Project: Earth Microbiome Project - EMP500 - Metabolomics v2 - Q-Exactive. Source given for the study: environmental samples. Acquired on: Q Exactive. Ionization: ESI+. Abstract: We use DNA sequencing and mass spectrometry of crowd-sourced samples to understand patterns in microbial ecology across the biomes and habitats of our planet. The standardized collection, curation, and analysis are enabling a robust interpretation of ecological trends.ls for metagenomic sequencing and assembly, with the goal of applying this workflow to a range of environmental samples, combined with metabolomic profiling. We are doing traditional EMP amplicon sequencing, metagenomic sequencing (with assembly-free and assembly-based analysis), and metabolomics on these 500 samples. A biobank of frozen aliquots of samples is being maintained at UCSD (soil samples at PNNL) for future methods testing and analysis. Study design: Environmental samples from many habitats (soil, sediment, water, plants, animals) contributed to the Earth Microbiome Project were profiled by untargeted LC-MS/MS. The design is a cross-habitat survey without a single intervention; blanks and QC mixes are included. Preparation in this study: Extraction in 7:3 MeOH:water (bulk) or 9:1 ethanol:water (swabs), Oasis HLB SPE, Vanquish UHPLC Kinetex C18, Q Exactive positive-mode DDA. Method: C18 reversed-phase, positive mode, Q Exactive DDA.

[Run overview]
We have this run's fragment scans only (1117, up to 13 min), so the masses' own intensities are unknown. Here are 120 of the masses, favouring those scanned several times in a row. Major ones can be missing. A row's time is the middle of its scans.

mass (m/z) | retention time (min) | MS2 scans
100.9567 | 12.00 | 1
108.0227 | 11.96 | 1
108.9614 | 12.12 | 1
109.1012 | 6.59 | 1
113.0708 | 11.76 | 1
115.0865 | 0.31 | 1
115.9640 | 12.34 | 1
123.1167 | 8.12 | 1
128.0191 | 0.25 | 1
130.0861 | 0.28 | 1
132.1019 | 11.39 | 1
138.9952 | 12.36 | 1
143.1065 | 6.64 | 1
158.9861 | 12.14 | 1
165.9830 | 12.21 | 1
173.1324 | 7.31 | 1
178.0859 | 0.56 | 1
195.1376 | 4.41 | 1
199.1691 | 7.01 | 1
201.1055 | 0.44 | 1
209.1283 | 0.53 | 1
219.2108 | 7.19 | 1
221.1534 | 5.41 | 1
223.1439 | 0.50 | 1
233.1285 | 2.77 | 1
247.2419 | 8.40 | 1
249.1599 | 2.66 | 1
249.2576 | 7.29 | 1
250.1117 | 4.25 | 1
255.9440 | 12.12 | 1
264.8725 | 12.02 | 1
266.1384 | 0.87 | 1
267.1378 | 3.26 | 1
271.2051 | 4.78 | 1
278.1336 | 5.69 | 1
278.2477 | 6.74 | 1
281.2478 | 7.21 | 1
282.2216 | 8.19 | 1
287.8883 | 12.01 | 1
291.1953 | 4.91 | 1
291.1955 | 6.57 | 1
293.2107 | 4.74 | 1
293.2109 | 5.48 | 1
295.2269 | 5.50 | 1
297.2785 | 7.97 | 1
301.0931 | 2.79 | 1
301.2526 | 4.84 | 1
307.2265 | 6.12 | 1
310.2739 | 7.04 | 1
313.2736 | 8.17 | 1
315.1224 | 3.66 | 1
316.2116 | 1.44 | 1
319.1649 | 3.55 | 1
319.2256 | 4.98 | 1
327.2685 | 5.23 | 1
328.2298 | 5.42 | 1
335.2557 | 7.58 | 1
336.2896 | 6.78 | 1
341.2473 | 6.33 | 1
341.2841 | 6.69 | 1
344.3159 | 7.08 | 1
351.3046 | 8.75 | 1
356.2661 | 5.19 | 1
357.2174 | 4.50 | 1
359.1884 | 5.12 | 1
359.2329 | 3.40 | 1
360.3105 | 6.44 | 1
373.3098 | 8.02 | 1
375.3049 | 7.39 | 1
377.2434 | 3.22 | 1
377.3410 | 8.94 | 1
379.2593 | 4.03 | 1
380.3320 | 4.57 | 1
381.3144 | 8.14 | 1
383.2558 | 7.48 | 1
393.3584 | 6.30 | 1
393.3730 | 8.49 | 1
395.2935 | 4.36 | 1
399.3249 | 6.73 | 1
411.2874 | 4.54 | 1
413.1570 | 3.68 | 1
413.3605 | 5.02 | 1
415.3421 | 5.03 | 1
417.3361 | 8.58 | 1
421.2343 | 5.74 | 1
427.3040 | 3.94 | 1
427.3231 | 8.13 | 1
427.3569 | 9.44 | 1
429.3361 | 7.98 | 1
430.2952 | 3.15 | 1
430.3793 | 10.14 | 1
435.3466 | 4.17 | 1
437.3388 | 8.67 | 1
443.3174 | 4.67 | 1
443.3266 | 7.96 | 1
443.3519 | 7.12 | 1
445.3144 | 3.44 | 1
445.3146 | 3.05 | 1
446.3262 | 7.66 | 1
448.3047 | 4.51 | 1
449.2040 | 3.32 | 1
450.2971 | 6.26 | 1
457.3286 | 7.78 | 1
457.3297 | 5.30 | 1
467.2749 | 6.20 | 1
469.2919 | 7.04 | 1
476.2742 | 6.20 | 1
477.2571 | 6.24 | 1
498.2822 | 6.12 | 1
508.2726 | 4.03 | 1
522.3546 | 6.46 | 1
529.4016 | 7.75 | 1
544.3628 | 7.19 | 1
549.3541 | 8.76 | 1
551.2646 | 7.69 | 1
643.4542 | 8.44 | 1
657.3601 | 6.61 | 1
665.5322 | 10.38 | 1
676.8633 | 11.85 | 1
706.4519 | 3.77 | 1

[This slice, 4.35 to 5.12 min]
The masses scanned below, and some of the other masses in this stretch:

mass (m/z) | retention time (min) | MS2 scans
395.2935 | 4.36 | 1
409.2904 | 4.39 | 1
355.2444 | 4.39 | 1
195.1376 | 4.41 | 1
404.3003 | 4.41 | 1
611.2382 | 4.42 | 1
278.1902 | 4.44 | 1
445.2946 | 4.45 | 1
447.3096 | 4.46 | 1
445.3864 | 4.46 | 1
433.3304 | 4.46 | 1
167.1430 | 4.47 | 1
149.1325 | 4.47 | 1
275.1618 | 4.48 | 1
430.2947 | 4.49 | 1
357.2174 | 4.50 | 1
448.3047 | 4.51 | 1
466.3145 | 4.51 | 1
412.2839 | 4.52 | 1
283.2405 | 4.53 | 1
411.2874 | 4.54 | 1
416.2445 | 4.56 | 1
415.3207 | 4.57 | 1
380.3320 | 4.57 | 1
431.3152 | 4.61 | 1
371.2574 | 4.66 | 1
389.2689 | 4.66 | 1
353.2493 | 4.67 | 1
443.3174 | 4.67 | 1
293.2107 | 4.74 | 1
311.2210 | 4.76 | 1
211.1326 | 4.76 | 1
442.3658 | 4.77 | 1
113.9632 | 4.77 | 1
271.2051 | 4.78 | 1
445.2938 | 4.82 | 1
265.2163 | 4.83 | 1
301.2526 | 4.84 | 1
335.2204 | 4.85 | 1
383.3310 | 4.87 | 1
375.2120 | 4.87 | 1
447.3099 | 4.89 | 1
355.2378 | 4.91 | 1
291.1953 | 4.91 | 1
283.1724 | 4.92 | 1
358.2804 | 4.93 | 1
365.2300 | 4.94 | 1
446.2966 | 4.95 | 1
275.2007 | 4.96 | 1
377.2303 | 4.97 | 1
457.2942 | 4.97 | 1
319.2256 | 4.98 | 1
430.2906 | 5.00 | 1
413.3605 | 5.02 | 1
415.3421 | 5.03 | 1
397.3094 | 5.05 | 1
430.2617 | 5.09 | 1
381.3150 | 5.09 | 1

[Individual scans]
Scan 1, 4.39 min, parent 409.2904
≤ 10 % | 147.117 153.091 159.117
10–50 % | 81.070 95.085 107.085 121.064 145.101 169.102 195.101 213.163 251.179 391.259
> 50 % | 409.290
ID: By mass alone: 169.102 C13H13+, 159.117 C12H15+, 153.091 C9H13O2+, 147.117 C11H15+, 145.101 C11H13+, 121.064 C8H9O+, 107.085 C8H11+, 95.085 C7H11+, 81.070 C6H9+.

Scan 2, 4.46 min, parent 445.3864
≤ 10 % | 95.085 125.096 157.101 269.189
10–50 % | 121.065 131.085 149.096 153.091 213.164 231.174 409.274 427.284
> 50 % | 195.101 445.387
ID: By mass alone: 157.101 C12H13+, 153.091 C9H13O2+, 149.096 C10H13O+, 131.085 C10H11+, 125.096 C8H13O+, 121.065 C8H9O+, 95.085 C7H11+.

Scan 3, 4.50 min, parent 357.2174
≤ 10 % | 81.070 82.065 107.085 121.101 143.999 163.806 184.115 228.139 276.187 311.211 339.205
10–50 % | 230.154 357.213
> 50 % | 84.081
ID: Ion formula C21H29N2O3+; adduct and structure open.
Assigned peaks:
- m/z 357.213 C21H29N2O3+ precursor
- m/z 339.205 C21H27N2O2+ (H2O lost)
- m/z 311.211 C20H27N2O+ (CH2O2 lost)
- m/z 230.154 C15H20NO+
- m/z 228.139 C15H18NO+
- m/z 84.081 C5H10N+
- m/z 82.065 C5H8N+

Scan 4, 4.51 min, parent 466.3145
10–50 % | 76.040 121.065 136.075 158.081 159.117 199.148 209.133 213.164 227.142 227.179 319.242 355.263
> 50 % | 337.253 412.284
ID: [M+H]+ of C26H43NO6. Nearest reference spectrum glycocholic acid, CC(CCC(=O)NCC(=O)O)C1CCC2C3C(O)CC4CC(O)CCC4(C)C3CC(O)C12C; the fit is partial, so an isomer is as likely.
Assigned peaks:
- m/z 412.284 C26H38NO3+ (3 H2O lost)
- m/z 355.263 C24H35O2+
- m/z 337.253 C24H33O+
- m/z 319.242 C24H31+
- m/z 227.179 C17H23+
- m/z 227.142 C16H19O+
- m/z 213.164 C16H21+
- m/z 209.133 C16H17+
- m/z 199.148 C15H19+
- m/z 159.117 C12H15+
- m/z 158.081 C7H12NO3+
- m/z 76.040 C2H6NO2+

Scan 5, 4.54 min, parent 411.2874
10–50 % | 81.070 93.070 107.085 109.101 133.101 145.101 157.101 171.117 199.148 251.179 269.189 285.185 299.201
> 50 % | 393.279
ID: Tentative composition C27H39O3+. A better scan would help confirm this.
Assigned peaks:
- m/z 393.279 C27H37O2+ (H2O lost)
- m/z 299.201 C20H27O2+
- m/z 285.185 C19H25O2+
- m/z 269.189 C19H25O+
- m/z 251.179 C19H23+
- m/z 199.148 C15H19+
- m/z 171.117 C13H15+
- m/z 157.101 C12H13+
- m/z 145.101 C11H13+
- m/z 133.101 C10H13+
- m/z 109.101 C8H13+
- m/z 107.085 C8H11+
- m/z 93.070 C7H9+
- m/z 81.070 C6H9+

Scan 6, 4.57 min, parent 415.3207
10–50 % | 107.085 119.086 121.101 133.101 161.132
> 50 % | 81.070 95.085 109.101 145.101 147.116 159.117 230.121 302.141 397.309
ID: Mass differences fit H2O to 397.309. By mass alone: 161.132 C12H17+, 159.117 C12H15+, 147.116 C11H15+, 145.101 C11H13+, 133.101 C10H13+, 119.086 C9H11+, 109.101 C8H13+, 107.085 C8H11+, 95.085 C7H11+, 81.070 C6H9+.

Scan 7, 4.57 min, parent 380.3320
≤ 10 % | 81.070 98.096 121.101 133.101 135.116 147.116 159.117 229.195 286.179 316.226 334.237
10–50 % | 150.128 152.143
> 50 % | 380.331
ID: Formula candidates: C27H42N+, score 0.51. If C27H42N+: assigned product ions: 229.195 C17H25+, 159.117 C12H15+, 152.143 C10H18N+, 150.128 C10H16N+, 147.116 C11H15+, 135.116 C10H15+, 133.101 C10H13+, 98.096 C6H12N+, 81.070 C6H9+.

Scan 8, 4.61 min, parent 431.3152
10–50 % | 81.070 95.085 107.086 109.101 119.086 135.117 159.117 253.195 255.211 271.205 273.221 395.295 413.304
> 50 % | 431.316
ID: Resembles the [M+H-2H2O]+ spectrum of Muricholic acid (CC(CCC(=O)O)C1CCC2C3C(O)C(O)C4CC(O)CCC4(C)C3CCC12C, m/z 373.2737); the precursor differs by +C3H6O. (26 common, 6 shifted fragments) That gives C27H43O4+. Treat the relationship as a lead only.
Assigned peaks:
- m/z 431.316 C27H43O4+ precursor
- m/z 413.304 C27H41O3+ (H2O lost)
- m/z 395.295 C27H39O2+ (2 H2O lost)
- m/z 273.221 C19H29O+
- m/z 271.205 C19H27O+
- m/z 255.211 C19H27+
- m/z 159.117 C12H15+
- m/z 135.117 C10H15+
- m/z 119.086 C9H11+
- m/z 109.101 C8H13+
- m/z 107.086 C8H11+
- m/z 95.085 C7H11+
- m/z 81.070 C6H9+

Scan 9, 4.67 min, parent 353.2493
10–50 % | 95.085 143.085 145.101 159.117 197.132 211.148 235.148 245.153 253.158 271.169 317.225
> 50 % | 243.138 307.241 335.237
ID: By mass alone: 159.117 C12H15+, 145.101 C11H13+, 143.085 C11H11+, 95.085 C7H11+.

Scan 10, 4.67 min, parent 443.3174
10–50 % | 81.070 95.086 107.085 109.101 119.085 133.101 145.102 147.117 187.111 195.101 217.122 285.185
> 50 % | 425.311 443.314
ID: By mass alone: 147.117 C11H15+, 145.102 C11H13+, 133.101 C10H13+, 119.085 C9H11+, 109.101 C8H13+, 95.086 C7H11+, 81.070 C6H9+.

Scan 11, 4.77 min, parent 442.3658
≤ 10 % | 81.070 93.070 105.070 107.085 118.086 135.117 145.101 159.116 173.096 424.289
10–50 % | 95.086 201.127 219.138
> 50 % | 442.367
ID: By mass alone: 159.116 C12H15+, 145.101 C11H13+, 135.117 C10H15+, 118.086 C5H12NO2+, 107.085 C8H11+, 105.070 C8H9+, 95.086 C7H11+, 93.070 C7H9+, 81.070 C6H9+.

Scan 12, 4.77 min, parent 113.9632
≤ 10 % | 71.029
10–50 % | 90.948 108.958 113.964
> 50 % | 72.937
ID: Likely iron adduct ion: FeC2H4NO+.

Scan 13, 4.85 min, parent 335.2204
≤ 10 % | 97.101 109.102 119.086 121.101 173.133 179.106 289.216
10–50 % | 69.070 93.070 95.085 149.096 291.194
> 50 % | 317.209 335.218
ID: Mass differences fit H2O to 317.209, CH2O2 to 289.216. By mass alone: 149.096 C10H13O+, 119.086 C9H11+, 109.102 C8H13+, 97.101 C7H13+, 95.085 C7H11+, 93.070 C7H9+, 69.070 C5H9+.

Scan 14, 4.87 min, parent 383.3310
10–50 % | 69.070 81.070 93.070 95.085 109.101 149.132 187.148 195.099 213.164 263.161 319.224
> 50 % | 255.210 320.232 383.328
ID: By mass alone: 149.132 C11H17+, 109.101 C8H13+, 95.085 C7H11+, 93.070 C7H9+, 81.070 C6H9+, 69.070 C5H9+.

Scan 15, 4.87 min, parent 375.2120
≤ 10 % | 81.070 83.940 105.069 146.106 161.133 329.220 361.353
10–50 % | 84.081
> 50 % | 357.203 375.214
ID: By mass alone: 161.133 C12H17+, 105.069 C8H9+, 84.081 C5H10N+, 81.070 C6H9+. Commonly read as 84.081 (lysine or pipecolate immonium), though other structures fit.

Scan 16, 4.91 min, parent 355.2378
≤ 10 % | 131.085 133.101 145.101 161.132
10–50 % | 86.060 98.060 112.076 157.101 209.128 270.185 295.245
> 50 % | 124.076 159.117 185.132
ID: Tentative composition C22H31N2O2+. A better scan would help confirm this.
Assigned peaks:
- m/z 270.185 C18H24NO+ (C4H7NO lost)
- m/z 209.128 C11H17N2O2+
- m/z 185.132 C14H17+
- m/z 161.132 C12H17+
- m/z 159.117 C12H15+
- m/z 157.101 C12H13+
- m/z 145.101 C11H13+
- m/z 133.101 C10H13+
- m/z 131.085 C10H11+
- m/z 124.076 C7H10NO+
- m/z 112.076 C6H10NO+
- m/z 98.060 C5H8NO+
- m/z 86.060 C4H8NO+

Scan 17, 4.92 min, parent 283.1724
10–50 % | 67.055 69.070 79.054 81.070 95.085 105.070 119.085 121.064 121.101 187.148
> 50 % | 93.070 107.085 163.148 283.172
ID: Tentative composition C16H27O2S+. Another ion of the same compound would help confirm this.
Assigned peaks:
- m/z 283.172 C16H27O2S+ precursor
- m/z 187.148 C14H19+
- m/z 163.148 C12H19+
- m/z 121.064 C8H9O+
- m/z 119.085 C9H11+
- m/z 107.085 C8H11+
- m/z 105.070 C8H9+
- m/z 95.085 C7H11+
- m/z 93.070 C7H9+
- m/z 81.070 C6H9+
- m/z 79.054 C6H7+
- m/z 69.070 C5H9+
- m/z 67.055 C5H7+

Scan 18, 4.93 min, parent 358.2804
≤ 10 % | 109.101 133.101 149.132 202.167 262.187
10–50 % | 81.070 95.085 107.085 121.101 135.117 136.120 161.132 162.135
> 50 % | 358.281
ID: By mass alone: 149.132 C11H17+, 135.117 C10H15+, 133.101 C10H13+, 109.101 C8H13+, 107.085 C8H11+, 95.085 C7H11+, 81.070 C6H9+.

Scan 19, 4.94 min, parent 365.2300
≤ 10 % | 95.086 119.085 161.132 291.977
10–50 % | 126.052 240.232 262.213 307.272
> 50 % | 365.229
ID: By mass alone: 161.132 C12H17+, 119.085 C9H11+, 95.086 C7H11+.

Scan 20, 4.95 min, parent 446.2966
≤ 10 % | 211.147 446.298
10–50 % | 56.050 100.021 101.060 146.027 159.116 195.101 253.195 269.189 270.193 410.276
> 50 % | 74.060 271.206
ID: Mass differences fit 2 H2O to 410.276. By mass alone: 159.116 C12H15+, 101.060 C5H9O2+, 74.060 C3H8NO+, 56.050 C3H6N+.

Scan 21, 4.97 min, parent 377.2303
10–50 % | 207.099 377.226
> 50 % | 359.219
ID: C20H34NaO5+; most likely C20H34O5 as [M+Na]+. No structure assigned.
Assigned peaks:
- m/z 377.226 C20H34NaO5+ precursor
- m/z 359.219 C20H32NaO4+ (H2O lost)
- m/z 207.099 C10H16NaO3+

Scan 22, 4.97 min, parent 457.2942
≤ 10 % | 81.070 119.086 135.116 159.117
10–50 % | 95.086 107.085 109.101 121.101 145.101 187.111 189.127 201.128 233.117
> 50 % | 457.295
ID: C28H41O5+; most likely C28H40O5 as [M+H]+. No structure assigned.
Assigned peaks:
- m/z 457.295 C28H41O5+ precursor
- m/z 233.117 C14H17O3+
- m/z 201.128 C14H17O+
- m/z 189.127 C13H17O+
- m/z 187.111 C13H15O+
- m/z 159.117 C12H15+
- m/z 145.101 C11H13+
- m/z 135.116 C10H15+
- m/z 119.086 C9H11+
- m/z 109.101 C8H13+
- m/z 107.085 C8H11+
- m/z 95.086 C7H11+
- m/z 81.070 C6H9+

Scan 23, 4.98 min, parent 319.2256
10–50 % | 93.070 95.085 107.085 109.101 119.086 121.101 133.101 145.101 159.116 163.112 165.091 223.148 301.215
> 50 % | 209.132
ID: Tentative composition C20H31O3+. A better scan would help confirm this.
Assigned peaks:
- m/z 301.215 C20H29O2+ (H2O lost)
- m/z 223.148 C17H19+
- m/z 165.091 C10H13O2+
- m/z 163.112 C11H15O+
- m/z 159.116 C12H15+
- m/z 145.101 C11H13+
- m/z 133.101 C10H13+
- m/z 119.086 C9H11+
- m/z 109.101 C8H13+
- m/z 107.085 C8H11+
- m/z 95.085 C7H11+
- m/z 93.070 C7H9+

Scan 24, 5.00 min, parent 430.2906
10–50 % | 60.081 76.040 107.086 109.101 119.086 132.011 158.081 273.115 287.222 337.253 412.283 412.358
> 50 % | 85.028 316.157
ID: By mass alone: 158.081 C7H12NO3+, 119.086 C9H11+, 109.101 C8H13+, 107.086 C8H11+, 85.028 C4H5O2+, 76.040 C2H6NO2+, 60.081 C3H10N+. Commonly read as 85.028 (the acylcarnitine marker), though other structures fit.

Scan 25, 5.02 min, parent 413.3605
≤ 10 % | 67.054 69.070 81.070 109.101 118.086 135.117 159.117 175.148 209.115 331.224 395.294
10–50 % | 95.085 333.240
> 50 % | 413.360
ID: Tentative composition C28H46NO+. The selected precursor is its M+1 isotope peak.

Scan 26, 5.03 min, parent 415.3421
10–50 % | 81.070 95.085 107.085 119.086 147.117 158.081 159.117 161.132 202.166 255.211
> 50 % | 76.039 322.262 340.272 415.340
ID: By mass alone: 161.132 C12H17+, 159.117 C12H15+, 158.081 C7H12NO3+, 147.117 C11H15+, 119.086 C9H11+, 107.085 C8H11+, 95.085 C7H11+, 81.070 C6H9+, 76.039 C2H6NO2+.

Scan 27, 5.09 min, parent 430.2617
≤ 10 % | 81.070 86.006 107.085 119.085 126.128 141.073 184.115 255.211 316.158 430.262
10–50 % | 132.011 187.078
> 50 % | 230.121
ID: Formula only (level 4): ion C22H40NO5S+; adduct uncertain.
Assigned peaks:
- m/z 430.262 C22H40NO5S+ precursor
- m/z 316.158 C15H26NO4S+
- m/z 230.121 C11H20NO2S+
- m/z 187.078 C9H15O2S+
- m/z 184.115 C10H18NS+
- m/z 132.011 C4H6NO2S+

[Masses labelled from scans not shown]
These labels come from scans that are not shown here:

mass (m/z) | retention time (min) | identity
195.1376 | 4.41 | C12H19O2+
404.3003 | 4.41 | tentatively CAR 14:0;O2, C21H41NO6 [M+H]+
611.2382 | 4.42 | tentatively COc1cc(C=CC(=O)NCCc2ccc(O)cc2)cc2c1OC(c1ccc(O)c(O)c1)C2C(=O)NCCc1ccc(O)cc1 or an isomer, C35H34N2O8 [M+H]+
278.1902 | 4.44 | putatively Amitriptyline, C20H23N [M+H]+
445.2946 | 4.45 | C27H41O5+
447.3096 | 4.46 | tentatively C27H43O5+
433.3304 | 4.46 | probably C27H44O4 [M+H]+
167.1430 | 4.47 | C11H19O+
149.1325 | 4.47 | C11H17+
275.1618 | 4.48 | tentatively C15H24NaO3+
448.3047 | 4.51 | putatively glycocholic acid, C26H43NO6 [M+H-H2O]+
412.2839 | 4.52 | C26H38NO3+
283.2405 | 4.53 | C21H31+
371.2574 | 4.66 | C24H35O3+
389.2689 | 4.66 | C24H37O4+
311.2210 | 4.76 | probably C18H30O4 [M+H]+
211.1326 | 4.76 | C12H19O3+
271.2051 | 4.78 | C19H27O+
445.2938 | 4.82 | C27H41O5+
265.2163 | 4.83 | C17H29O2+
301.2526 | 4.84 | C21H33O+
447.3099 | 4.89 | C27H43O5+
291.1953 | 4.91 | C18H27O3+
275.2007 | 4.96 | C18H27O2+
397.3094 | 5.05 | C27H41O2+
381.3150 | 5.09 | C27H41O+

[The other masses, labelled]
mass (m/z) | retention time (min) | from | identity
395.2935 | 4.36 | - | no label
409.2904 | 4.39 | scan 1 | no label
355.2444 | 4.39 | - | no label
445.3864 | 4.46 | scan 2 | no label
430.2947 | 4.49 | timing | probably [M+H-2H2O]+ of the molecule that gives 448.3047 (putatively glycocholic acid)
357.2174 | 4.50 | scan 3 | C21H29N2O3+
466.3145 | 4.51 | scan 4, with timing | probably [M+H]+ of the molecule that gives 448.3047 (putatively glycocholic acid)
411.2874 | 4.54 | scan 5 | tentatively C27H39O3+
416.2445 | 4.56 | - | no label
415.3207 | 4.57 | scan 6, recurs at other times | no label (perhaps background, or a peak's tail)
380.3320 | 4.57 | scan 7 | no label
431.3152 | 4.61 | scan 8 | C27H43O4+
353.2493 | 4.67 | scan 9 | no label
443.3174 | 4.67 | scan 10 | no label
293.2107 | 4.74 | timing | probably [M+H-H2O]+ of the molecule that gives 311.2210 (C18H30O4)
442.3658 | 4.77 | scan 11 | no label
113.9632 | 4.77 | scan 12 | probably an iron adduct ion
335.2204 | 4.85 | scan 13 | no label
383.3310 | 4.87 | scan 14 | no label
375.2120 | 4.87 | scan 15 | no label
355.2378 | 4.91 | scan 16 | tentatively C22H31N2O2+
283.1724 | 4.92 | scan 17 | tentatively C16H27O2S+
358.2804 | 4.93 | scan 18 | no label
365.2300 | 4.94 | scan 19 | no label
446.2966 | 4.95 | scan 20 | no label
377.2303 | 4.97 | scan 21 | probably C20H34O5 [M+Na]+
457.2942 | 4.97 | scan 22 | probably C28H40O5 [M+H]+
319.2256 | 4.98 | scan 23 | tentatively C20H31O3+
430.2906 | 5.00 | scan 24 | no label
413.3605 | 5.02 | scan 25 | perhaps an isotope peak of C28H46NO+
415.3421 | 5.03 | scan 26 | no label
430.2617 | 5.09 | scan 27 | C22H40NO5S+

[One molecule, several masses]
- At 4.51 min, 3 masses probably come from one molecule, putatively glycocholic acid (C26H43NO6): 448.3047 [M+H-H2O]+, 466.3145 [M+H]+ and 430.2947 [M+H-2H2O]+.
- At 4.76 min, 2 masses probably come from one molecule, C18H30O4: 311.2210 [M+H]+ and 293.2107 [M+H-H2O]+.